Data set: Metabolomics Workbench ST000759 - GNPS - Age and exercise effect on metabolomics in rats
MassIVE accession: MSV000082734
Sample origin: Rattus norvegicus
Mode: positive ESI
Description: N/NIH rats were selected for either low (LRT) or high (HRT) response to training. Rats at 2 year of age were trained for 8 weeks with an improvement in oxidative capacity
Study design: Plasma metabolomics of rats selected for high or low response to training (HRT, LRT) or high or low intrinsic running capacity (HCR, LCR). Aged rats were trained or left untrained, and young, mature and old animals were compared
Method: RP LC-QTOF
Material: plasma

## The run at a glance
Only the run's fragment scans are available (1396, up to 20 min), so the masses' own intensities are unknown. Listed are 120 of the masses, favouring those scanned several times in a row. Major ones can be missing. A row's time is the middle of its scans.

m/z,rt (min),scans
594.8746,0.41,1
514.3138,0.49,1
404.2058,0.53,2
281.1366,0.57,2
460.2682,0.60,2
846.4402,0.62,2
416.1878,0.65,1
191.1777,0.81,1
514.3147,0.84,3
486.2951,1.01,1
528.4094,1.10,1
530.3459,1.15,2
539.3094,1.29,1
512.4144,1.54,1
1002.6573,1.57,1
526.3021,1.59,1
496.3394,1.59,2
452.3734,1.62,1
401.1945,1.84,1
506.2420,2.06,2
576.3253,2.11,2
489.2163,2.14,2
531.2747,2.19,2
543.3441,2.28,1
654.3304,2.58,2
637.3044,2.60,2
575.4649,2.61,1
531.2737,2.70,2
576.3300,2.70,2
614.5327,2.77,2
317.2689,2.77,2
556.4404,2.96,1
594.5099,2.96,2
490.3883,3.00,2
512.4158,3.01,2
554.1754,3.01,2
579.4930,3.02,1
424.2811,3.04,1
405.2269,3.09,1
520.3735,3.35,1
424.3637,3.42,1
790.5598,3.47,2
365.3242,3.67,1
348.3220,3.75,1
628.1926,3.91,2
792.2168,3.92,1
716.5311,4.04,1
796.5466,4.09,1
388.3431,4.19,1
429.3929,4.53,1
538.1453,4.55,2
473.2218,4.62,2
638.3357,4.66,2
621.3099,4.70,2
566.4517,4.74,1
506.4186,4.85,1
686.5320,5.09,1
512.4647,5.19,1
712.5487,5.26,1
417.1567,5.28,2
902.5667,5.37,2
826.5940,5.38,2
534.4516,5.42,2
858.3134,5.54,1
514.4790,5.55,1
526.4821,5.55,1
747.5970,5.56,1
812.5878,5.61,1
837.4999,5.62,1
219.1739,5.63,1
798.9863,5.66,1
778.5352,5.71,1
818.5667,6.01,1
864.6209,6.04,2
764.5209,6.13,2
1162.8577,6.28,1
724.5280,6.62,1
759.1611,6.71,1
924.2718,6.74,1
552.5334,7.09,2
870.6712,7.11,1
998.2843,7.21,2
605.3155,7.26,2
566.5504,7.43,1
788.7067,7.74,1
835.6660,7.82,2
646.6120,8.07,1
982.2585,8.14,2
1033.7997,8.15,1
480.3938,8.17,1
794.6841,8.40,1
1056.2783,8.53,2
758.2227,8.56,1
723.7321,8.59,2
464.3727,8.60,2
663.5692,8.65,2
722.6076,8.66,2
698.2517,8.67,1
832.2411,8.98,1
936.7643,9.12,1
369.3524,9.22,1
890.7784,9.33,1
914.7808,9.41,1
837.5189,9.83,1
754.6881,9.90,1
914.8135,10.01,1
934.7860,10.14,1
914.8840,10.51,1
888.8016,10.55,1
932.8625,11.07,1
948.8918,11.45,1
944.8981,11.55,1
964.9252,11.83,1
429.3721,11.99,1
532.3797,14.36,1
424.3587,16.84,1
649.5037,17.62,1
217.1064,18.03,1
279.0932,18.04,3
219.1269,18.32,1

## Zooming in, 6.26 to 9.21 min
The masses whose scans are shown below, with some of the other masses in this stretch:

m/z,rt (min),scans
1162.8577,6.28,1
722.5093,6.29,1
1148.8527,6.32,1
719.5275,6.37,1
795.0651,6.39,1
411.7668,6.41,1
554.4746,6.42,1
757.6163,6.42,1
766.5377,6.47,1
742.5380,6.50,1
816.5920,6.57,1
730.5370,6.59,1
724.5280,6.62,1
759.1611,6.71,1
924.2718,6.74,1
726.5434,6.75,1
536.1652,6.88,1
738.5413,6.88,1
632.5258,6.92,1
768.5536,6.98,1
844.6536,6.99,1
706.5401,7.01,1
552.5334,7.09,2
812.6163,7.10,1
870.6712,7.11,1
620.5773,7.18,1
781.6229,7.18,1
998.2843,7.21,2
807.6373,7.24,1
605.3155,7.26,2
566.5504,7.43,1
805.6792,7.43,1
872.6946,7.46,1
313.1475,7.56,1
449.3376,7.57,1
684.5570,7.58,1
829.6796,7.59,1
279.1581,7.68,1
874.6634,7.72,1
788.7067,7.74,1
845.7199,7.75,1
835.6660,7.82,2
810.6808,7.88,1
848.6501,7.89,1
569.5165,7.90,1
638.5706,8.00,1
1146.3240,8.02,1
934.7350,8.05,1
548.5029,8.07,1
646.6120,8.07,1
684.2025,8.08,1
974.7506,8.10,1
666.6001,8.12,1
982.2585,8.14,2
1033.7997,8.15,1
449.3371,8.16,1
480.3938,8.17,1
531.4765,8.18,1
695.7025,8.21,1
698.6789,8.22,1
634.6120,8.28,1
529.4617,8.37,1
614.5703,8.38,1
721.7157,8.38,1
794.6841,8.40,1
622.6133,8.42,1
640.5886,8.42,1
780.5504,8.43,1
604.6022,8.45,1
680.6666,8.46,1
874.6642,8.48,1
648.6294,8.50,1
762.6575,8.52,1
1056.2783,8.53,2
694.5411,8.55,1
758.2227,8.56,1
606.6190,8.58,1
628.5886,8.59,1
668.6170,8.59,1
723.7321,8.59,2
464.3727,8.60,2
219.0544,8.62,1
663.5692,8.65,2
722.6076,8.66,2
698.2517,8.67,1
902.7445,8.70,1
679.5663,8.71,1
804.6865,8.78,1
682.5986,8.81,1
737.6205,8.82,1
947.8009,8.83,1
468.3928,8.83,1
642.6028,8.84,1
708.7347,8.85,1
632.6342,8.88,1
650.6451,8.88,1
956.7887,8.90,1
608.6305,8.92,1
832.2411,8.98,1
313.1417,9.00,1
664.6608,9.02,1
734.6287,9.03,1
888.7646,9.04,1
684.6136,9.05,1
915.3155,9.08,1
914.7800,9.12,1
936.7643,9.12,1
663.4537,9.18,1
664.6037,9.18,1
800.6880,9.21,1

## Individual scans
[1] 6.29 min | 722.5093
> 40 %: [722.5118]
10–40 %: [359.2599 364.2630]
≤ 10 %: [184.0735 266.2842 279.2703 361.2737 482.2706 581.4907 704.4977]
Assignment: The ion is C41H73NO7P+. Confidence 1.00. Class: Glycerophospholipids.
Fragment ions:
722.5118 C41H73NO7P+ (precursor)
482.2706 C25H41NO6P+
361.2737 C23H37O3+
359.2599 C23H35O3+
279.2703 C19H35O+
266.2842 C18H36N+
184.0735 C5H15NO4P+

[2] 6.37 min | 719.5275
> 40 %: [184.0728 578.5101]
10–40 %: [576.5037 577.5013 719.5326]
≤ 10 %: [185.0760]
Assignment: Tentative composition C38H76N2O8P+. Confidence 0.61.
Fragment ions:
719.5326 C38H76N2O8P+ (precursor)
184.0728 C5H15NO4P+

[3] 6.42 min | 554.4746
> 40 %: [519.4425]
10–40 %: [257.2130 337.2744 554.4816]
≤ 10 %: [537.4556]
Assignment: Ion C33H64NO5+, likely [M+NH4]+ of C33H60O5; structure open. Confidence 0.98. Class: Glycerolipids.
Fragment ions:
554.4816 C33H64NO5+ (precursor)
537.4556 C33H61O5+ (NH3 lost)
519.4425 C33H59O4+ (H2O + NH3 lost)
337.2744 C21H37O3+
257.2130 C15H29O3+

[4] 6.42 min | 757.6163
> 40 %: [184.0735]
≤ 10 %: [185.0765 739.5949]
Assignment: Ion C43H86N2O6P+, likely [M+H]+ of C43H85N2O6P; structure open. Confidence 0.93. Class: Sphingolipids.
Fragment ions:
184.0735 C5H15NO4P+

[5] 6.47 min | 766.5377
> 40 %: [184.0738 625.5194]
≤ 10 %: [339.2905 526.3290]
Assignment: The ion is C43H77NO8P+. Confidence 1.00. Class: Glycerophospholipids.
Fragment ions:
526.3290 C28H49NO6P+
339.2905 C21H39O3+
184.0738 C5H15NO4P+

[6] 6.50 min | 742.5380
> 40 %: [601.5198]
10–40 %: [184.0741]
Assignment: The ion is C41H77NO8P+. Confidence 0.98. Class: Glycerophospholipids.
Fragment ions:
601.5198 C39H69O4+
184.0741 C5H15NO4P+

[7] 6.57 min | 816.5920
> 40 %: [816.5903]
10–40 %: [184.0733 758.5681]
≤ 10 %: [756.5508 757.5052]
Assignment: [M+H]+ of PC O-40:8, C48H82NO7P (rule-based lipid annotation).
Fragment ions:
816.5903 C48H83NO7P+ (precursor)
758.5681 C46H79O6P+•
184.0733 C5H15NO4P+

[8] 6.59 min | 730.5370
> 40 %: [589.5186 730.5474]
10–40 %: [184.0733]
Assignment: The ion is C40H77NO8P+. Confidence 0.94. Class: Glycerophospholipids.
Fragment ions:
730.5474 C40H77NO8P+ (precursor)
589.5186 C38H69O4+
184.0733 C5H15NO4P+

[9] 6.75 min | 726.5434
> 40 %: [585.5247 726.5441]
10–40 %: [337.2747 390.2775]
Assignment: Lipid PE O-36:4 (C41H76NO7P, [M+H]+); chains and positions are not fixed. Confidence 0.98.
Fragment ions:
726.5441 C41H77NO7P+ (precursor)
585.5247 C39H69O3+
337.2747 C21H37O3+

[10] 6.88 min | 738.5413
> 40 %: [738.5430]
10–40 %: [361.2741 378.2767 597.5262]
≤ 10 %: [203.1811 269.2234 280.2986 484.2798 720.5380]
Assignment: Ion C42H77NO7P+, likely [M+H]+ of C42H76NO7P; structure open. Confidence 0.99. Class: Glycerophospholipids.
Fragment ions:
738.5430 C42H77NO7P+ (precursor)
720.5380 C42H75NO6P+ (H2O lost)
597.5262 C40H69O3+
378.2767 C19H41NO4P+
361.2741 C23H37O3+
203.1811 C15H23+

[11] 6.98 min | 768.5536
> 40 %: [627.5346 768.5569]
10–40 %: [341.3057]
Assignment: The ion is C43H79NO8P+. Confidence 0.99. Class: Glycerophospholipids.
Fragment ions:
768.5569 C43H79NO8P+ (precursor)
627.5346 C41H71O4+
341.3057 C21H41O3+

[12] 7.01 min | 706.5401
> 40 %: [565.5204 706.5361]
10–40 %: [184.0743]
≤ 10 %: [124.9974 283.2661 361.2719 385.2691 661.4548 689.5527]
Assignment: The ion is C38H77NO8P+. Confidence 0.98. Class: Glycerophospholipids.
Fragment ions:
706.5361 C38H77NO8P+ (precursor)
565.5204 C36H69O4+
184.0743 C5H15NO4P+

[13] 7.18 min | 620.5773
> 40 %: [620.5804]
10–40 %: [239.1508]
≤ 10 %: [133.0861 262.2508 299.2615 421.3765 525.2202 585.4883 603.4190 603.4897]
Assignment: Formula candidates: C36H79NO4P+, score 0.10.

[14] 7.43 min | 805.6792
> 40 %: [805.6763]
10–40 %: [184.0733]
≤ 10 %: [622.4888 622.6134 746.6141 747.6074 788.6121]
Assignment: Tentative composition C45H94N2O7P+. Confidence 0.59.
Fragment ions:
805.6763 C45H94N2O7P+ (precursor)
747.6074 C41H84N2O7P+ (C4H10 lost)
622.6134 C40H80NO3+
184.0733 C5H15NO4P+

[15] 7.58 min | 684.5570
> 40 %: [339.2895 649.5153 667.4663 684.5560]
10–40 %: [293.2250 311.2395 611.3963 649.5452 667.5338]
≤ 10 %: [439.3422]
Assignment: The ion is C43H74NO5+.

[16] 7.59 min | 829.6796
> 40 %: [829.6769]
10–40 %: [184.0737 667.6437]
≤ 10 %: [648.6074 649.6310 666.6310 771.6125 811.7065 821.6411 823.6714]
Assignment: A weak lead: SM 42:2;O3, C47H93N2O7P, [M+H]+. Confidence 0.61.
Fragment ions:
829.6769 C47H94N2O7P+ (precursor)
667.6437 C46H83O2+
649.6310 C46H81O+
184.0737 C5H15NO4P+

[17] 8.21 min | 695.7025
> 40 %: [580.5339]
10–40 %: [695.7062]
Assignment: Reads as inorganic or metal-containing ion. Confidence 0.80.

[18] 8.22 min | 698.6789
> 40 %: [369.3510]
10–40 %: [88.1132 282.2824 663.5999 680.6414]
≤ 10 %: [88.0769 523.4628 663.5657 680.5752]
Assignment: Tentative composition C47H88NO2+. Confidence 0.73. Class: Steroids and steroid derivatives.
Fragment ions:
369.3510 C27H45+

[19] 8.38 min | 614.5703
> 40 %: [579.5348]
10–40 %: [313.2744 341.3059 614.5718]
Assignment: Level 3: DG 16:0_18:0 | C37H72O5 | [M+NH4]+.
Fragment ions:
614.5718 C37H76NO5+ (precursor)
579.5348 C37H71O4+ (H2O + NH3 lost)
341.3059 C21H41O3+
313.2744 C19H37O3+

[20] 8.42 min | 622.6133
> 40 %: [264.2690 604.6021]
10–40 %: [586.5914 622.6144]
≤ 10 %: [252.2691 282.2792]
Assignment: Lipid: Cer 18:1;O2/22:0 (C40H79NO3, [M+H]+). Double-bond positions are not determined.
Fragment ions:
622.6144 C40H80NO3+ (precursor)
604.6021 C40H78NO2+ (H2O lost)
586.5914 C40H76NO+ (2 H2O lost)
282.2792 C18H36NO+
264.2690 C18H34N+
252.2691 C17H34N+

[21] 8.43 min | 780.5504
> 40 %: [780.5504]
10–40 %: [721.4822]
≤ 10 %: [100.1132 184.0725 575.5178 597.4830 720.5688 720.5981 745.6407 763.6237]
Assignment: Probably PC 36:5, C44H78NO8P, as [M+H]+. Confidence 0.82.
Fragment ions:
780.5504 C44H79NO8P+ (precursor)
721.4822 C41H70O8P+ (C3H9N lost)
100.1132 C6H14N+

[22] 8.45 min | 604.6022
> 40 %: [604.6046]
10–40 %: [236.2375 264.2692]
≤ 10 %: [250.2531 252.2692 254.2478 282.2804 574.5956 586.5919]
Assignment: Appears at about the same time as scan 20, and together they fit one molecule, C40H79NO3, as [M+H]+ there and [M+H-H2O]+ here. So this ion is probably C40H78NO2+.
Fragment ions:
604.6046 C40H78NO2+ (precursor)
586.5919 C40H76NO+ (H2O lost)
574.5956 C39H76NO+ (CH2O lost)
282.2804 C18H36NO+
264.2692 C18H34N+
254.2478 C16H32NO+
252.2692 C17H34N+
250.2531 C17H32N+
236.2375 C16H30N+

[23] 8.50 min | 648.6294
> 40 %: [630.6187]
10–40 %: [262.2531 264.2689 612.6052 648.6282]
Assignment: The ion is C42H82NO3+. Confidence 1.00. Class: Sphingolipids.
Fragment ions:
648.6282 C42H82NO3+ (precursor)
630.6187 C42H80NO2+ (H2O lost)
612.6052 C42H78NO+ (2 H2O lost)
264.2689 C18H34N+
262.2531 C18H32N+

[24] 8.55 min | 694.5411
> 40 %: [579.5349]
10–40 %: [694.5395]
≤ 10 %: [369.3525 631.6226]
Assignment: Reads as inorganic or metal-containing ion. Confidence 0.80.

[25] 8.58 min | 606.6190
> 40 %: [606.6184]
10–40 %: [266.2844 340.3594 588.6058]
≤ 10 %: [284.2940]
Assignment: The ion is C40H80NO2+. Confidence 1.00. Class: Sphingolipids.
Fragment ions:
606.6184 C40H80NO2+ (precursor)
588.6058 C40H78NO+ (H2O lost)
340.3594 C22H46NO+
284.2940 C18H38NO+
266.2844 C18H36N+

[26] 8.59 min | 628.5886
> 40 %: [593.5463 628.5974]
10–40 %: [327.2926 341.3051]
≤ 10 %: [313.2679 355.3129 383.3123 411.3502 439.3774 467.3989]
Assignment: Precursor ion composition C38H78NO5+; no structure assigned.
Fragment ions:
341.3051 C21H41O3+
327.2926 C23H37N+•

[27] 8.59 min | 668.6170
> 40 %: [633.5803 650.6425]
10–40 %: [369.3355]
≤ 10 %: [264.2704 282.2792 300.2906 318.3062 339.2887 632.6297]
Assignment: Ion C41H82NO5+, likely [M+NH4]+ of C41H78O5; structure open. Confidence 0.97. Class: Glycerolipids.
Fragment ions:
633.5803 C41H77O4+ (H2O + NH3 lost)
369.3355 C23H45O3+
339.2887 C21H39O3+
300.2906 C18H38NO2+
282.2792 C18H36NO+
264.2704 C18H34N+

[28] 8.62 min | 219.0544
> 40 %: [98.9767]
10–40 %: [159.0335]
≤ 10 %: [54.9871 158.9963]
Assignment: Reads as metal adduct ion. Confidence 0.60.

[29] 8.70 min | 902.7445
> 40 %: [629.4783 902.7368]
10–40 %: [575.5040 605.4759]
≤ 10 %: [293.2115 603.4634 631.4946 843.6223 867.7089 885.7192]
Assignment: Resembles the [M+NH4]+ spectrum of TG 52:5 (m/z 870.7545); the precursor differs by +O2. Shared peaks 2, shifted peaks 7. Ion C55H100NO8+, neutral C55H96O8. Probably two more oxygens; the site is not known. The link is tentative.
Fragment ions:
902.7368 C55H100NO8+ (precursor)
885.7192 C55H97O8+ (NH3 lost)
867.7089 C55H95O7+ (H2O + NH3 lost)
629.4783 C39H65O6+
605.4759 C37H65O6+
603.4634 C37H63O6+
575.5040 C37H67O4+
293.2115 C18H29O3+

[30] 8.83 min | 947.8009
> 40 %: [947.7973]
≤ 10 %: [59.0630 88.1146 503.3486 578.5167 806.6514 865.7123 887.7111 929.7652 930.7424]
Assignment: Tentative composition C57H107N2O8+. Another ion of the same compound would help confirm this. Confidence 0.62.
Fragment ions:
947.7973 C57H107N2O8+ (precursor)
929.7652 C57H103NO8+•
865.7123 C55H95NO6+•
806.6514 C48H88NO8+
578.5167 C36H68NO4+
503.3486 C29H47N2O5+

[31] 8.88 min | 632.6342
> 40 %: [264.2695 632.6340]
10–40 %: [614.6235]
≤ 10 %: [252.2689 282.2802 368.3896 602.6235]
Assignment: The ion is C42H82NO2+. Confidence 1.00. Class: Sphingolipids.
Fragment ions:
632.6340 C42H82NO2+ (precursor)
614.6235 C42H80NO+ (H2O lost)
602.6235 C41H80NO+ (CH2O lost)
368.3896 C24H50NO+
282.2802 C18H36NO+
264.2695 C18H34N+
252.2689 C17H34N+

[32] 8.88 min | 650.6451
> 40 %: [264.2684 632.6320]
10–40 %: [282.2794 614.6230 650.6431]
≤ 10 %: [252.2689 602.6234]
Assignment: Cer 18:1;O2/24:0, C42H83NO3, [M+H]+; ceramide by its class-specific fragments. Double-bond positions are not determined.
Fragment ions:
650.6431 C42H84NO3+ (precursor)
632.6320 C42H82NO2+ (H2O lost)
614.6230 C42H80NO+ (2 H2O lost)
602.6234 C41H80NO+ (CH4O2 lost)
282.2794 C18H36NO+
264.2684 C18H34N+
252.2689 C17H34N+

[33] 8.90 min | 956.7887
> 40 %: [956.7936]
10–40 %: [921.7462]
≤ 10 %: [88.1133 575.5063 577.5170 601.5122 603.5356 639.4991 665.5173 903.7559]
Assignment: Tentative composition C59H106NO8+. Confidence 0.59.
Fragment ions:
956.7936 C59H106NO8+ (precursor)
903.7559 C55H101NO8+•
639.4991 C41H67O5+
603.5356 C39H71O4+
601.5122 C38H67NO4+•
577.5170 C37H69O4+
575.5063 C37H67O4+

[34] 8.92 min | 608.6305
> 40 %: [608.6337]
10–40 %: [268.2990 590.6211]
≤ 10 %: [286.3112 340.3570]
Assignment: Ion C40H82NO2+, likely [M+H]+ of C40H81NO2; structure open. Confidence 1.00. Class: Fatty Acyls.
Fragment ions:
608.6337 C40H82NO2+ (precursor)
590.6211 C40H80NO+ (H2O lost)
340.3570 C22H46NO+
286.3112 C18H40NO+
268.2990 C18H38N+

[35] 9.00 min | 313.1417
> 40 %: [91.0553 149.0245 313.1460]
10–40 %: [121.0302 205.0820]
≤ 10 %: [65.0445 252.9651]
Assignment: [M+H]+ of C19H20O4; probably Benzyl butyl phthalate, CCCCOC(=O)c1ccccc1C(=O)OCc1ccccc1 or a near isomer. Confidence 0.81. Class: Benzene and substituted derivatives.
Fragment ions:
313.1460 C19H21O4+ (precursor)
149.0245 C8H5O3+
91.0553 C7H7+
Structure candidates for C19H20O4 [M+H]+, most likely first:
Benzyl butyl phthalate, CCCCOC(=O)c1ccccc1C(=O)OCc1ccccc1: 0.45
none of these: 0.55

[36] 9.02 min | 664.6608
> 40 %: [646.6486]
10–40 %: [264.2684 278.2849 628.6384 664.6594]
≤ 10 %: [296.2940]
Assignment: Ion C43H86NO3+, likely [M+H]+ of C43H85NO3; structure open. Confidence 0.99. Class: Sphingolipids.
Fragment ions:
664.6594 C43H86NO3+ (precursor)
646.6486 C43H84NO2+ (H2O lost)
628.6384 C43H82NO+ (2 H2O lost)
296.2940 C19H38NO+
278.2849 C19H36N+
264.2684 C18H34N+

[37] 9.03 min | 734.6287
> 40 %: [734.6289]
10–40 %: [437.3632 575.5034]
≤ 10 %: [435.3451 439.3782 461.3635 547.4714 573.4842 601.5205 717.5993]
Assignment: Level 3: TG 42:3 | C45H80O6 | [M+NH4]+. Sum composition; the individual chains are not resolved.
Fragment ions:
734.6289 C45H84NO6+ (precursor)
601.5205 C39H69O4+
575.5034 C37H67O4+
547.4714 C35H63O4+
461.3635 C29H49O4+
439.3782 C27H51O4+
437.3632 C27H49O4+
435.3451 C27H47O4+

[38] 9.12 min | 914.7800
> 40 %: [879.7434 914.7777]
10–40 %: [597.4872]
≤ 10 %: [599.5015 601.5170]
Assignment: Ion C57H104NO7+, likely [M+NH4]+ of C57H100O7; structure open. Confidence 0.98. Class: Glycerolipids.
Fragment ions:
914.7777 C57H104NO7+ (precursor)
879.7434 C57H99O6+ (H2O + NH3 lost)
601.5170 C39H69O4+
599.5015 C39H67O4+
597.4872 C39H65O4+

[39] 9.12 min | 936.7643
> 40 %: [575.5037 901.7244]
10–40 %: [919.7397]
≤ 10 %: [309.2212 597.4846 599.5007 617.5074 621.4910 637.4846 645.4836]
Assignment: The ion is C57H103NNaO7+. Another ion of the same compound would help confirm this. Confidence 0.96.
Fragment ions:
919.7397 C57H100NaO7+ (NH3 lost)
637.4846 C39H66NaO5+
621.4910 C39H66NaO4+
599.5007 C37H68NaO4+
597.4846 C37H66NaO4+

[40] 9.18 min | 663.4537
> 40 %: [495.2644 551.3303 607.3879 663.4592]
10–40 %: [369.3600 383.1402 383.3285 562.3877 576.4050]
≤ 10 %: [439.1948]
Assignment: Tentative composition C42H64O4P+. The call may need more than this one scan.

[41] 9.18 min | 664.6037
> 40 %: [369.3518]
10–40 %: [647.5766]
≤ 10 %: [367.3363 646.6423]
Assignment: [M+NH4]+ of CE 18:3, C45H74O2 (rule-based lipid annotation).
Fragment ions:
647.5766 C45H75O2+ (NH3 lost)
369.3518 C27H45+
367.3363 C27H43+

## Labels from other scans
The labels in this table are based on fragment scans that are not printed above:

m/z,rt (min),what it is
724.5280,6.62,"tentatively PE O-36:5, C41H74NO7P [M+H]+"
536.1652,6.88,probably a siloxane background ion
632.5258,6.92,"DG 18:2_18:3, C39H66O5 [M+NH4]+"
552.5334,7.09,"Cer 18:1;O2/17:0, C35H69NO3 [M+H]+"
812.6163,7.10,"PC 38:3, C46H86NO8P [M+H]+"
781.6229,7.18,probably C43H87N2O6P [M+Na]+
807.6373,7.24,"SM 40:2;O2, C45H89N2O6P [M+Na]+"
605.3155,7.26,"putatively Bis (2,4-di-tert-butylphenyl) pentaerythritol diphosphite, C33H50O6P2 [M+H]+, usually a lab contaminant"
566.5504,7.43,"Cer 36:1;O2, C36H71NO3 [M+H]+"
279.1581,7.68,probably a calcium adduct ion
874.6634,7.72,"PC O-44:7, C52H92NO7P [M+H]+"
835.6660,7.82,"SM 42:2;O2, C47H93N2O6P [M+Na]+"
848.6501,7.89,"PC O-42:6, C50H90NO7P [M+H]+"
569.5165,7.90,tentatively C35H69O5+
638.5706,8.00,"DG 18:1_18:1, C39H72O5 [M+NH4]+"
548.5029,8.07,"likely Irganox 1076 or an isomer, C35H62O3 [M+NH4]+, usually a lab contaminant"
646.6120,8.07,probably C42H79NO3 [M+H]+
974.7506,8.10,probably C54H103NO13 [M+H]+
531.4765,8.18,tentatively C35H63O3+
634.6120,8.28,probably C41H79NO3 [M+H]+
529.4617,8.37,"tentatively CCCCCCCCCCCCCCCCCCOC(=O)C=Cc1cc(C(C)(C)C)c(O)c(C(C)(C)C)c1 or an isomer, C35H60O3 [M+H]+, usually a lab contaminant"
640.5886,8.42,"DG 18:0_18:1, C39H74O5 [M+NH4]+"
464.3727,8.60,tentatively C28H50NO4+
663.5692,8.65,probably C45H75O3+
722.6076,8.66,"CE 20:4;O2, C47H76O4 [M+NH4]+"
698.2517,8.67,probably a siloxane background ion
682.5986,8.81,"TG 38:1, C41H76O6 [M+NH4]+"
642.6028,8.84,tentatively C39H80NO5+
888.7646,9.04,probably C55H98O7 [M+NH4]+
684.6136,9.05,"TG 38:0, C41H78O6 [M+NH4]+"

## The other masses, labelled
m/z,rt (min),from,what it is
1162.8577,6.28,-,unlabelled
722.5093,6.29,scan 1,C41H73NO7P+
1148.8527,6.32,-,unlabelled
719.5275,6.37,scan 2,tentatively C38H76N2O8P+
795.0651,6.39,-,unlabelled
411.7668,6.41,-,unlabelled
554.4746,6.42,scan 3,probably C33H60O5 [M+NH4]+
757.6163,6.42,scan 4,probably C43H85N2O6P [M+H]+
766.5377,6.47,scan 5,C43H77NO8P+
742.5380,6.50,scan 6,C41H77NO8P+
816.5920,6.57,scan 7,"PC O-40:8, C48H82NO7P [M+H]+"
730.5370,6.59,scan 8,C40H77NO8P+
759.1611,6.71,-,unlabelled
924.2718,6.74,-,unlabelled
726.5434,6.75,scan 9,"PE O-36:4, C41H76NO7P [M+H]+"
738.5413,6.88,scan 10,probably C42H76NO7P [M+H]+
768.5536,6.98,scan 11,C43H79NO8P+
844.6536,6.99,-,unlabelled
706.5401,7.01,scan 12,C38H77NO8P+
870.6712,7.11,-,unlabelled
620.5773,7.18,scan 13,unlabelled
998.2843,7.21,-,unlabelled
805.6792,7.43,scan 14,tentatively C45H94N2O7P+
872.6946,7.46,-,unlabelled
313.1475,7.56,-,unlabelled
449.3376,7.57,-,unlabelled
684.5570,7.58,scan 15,probably C43H74NO5+
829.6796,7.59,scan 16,"tentatively SM 42:2;O3, C47H93N2O7P [M+H]+"
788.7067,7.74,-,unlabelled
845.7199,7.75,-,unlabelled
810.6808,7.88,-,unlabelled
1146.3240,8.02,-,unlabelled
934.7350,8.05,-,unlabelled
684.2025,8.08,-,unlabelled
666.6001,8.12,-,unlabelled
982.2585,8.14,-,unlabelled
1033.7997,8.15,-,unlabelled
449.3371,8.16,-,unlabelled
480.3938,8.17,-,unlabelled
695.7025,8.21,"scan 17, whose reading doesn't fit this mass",unlabelled
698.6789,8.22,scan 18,tentatively C47H88NO2+
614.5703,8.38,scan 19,"DG 16:0_18:0, C37H72O5 [M+NH4]+"
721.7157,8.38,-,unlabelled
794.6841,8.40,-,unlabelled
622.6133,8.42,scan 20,"Cer 18:1;O2/22:0, C40H79NO3 [M+H]+"
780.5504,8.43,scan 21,"likely PC 36:5, C44H78NO8P [M+H]+"
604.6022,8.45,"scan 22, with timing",probably [M+H-H2O]+ of the molecule that gives 622.6133 (Cer 18:1;O2/22:0)
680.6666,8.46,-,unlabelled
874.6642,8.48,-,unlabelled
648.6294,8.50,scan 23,C42H82NO3+
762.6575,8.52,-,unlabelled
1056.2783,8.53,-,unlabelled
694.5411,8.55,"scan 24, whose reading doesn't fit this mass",unlabelled
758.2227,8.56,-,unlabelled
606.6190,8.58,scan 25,C40H80NO2+
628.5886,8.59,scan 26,C38H78NO5+
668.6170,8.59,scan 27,probably C41H78O5 [M+NH4]+
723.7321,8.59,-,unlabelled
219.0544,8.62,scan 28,probably a metal adduct ion
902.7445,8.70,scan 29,probably C55H96O8 [M+NH4]+
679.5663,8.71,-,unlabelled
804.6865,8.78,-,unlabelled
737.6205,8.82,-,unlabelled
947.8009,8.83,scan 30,tentatively C57H107N2O8+
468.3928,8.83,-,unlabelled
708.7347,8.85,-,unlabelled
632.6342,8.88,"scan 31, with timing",probably [M+H-H2O]+ of the molecule that gives 650.6451 (Cer 18:1;O2/24:0)
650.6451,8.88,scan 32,"Cer 18:1;O2/24:0, C42H83NO3 [M+H]+"
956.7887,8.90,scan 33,tentatively C59H106NO8+
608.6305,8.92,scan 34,probably C40H81NO2 [M+H]+
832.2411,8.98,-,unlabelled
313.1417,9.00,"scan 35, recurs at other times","likely Benzyl butyl phthalate or an isomer, C19H20O4 [M+H]+, usually a lab contaminant (perhaps background, or a peak's tail)"
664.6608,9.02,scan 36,probably C43H85NO3 [M+H]+
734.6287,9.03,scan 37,"TG 42:3, C45H80O6 [M+NH4]+"
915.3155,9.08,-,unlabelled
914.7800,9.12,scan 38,probably C57H100O7 [M+NH4]+
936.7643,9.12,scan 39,probably C57H103NNaO7+
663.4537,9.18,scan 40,tentatively C42H64O4P+
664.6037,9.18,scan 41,"CE 18:3, C45H74O2 [M+NH4]+"
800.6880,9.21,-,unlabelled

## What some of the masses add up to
- At 8.42 min, 2 masses probably come from one molecule, Cer 18:1;O2/22:0 (C40H79NO3): 622.6133 [M+H]+ and 604.6022 [M+H-H2O]+.
- At 8.88 min, 2 masses probably come from one molecule, Cer 18:1;O2/24:0 (C42H83NO3): 650.6451 [M+H]+ and 632.6342 [M+H-H2O]+.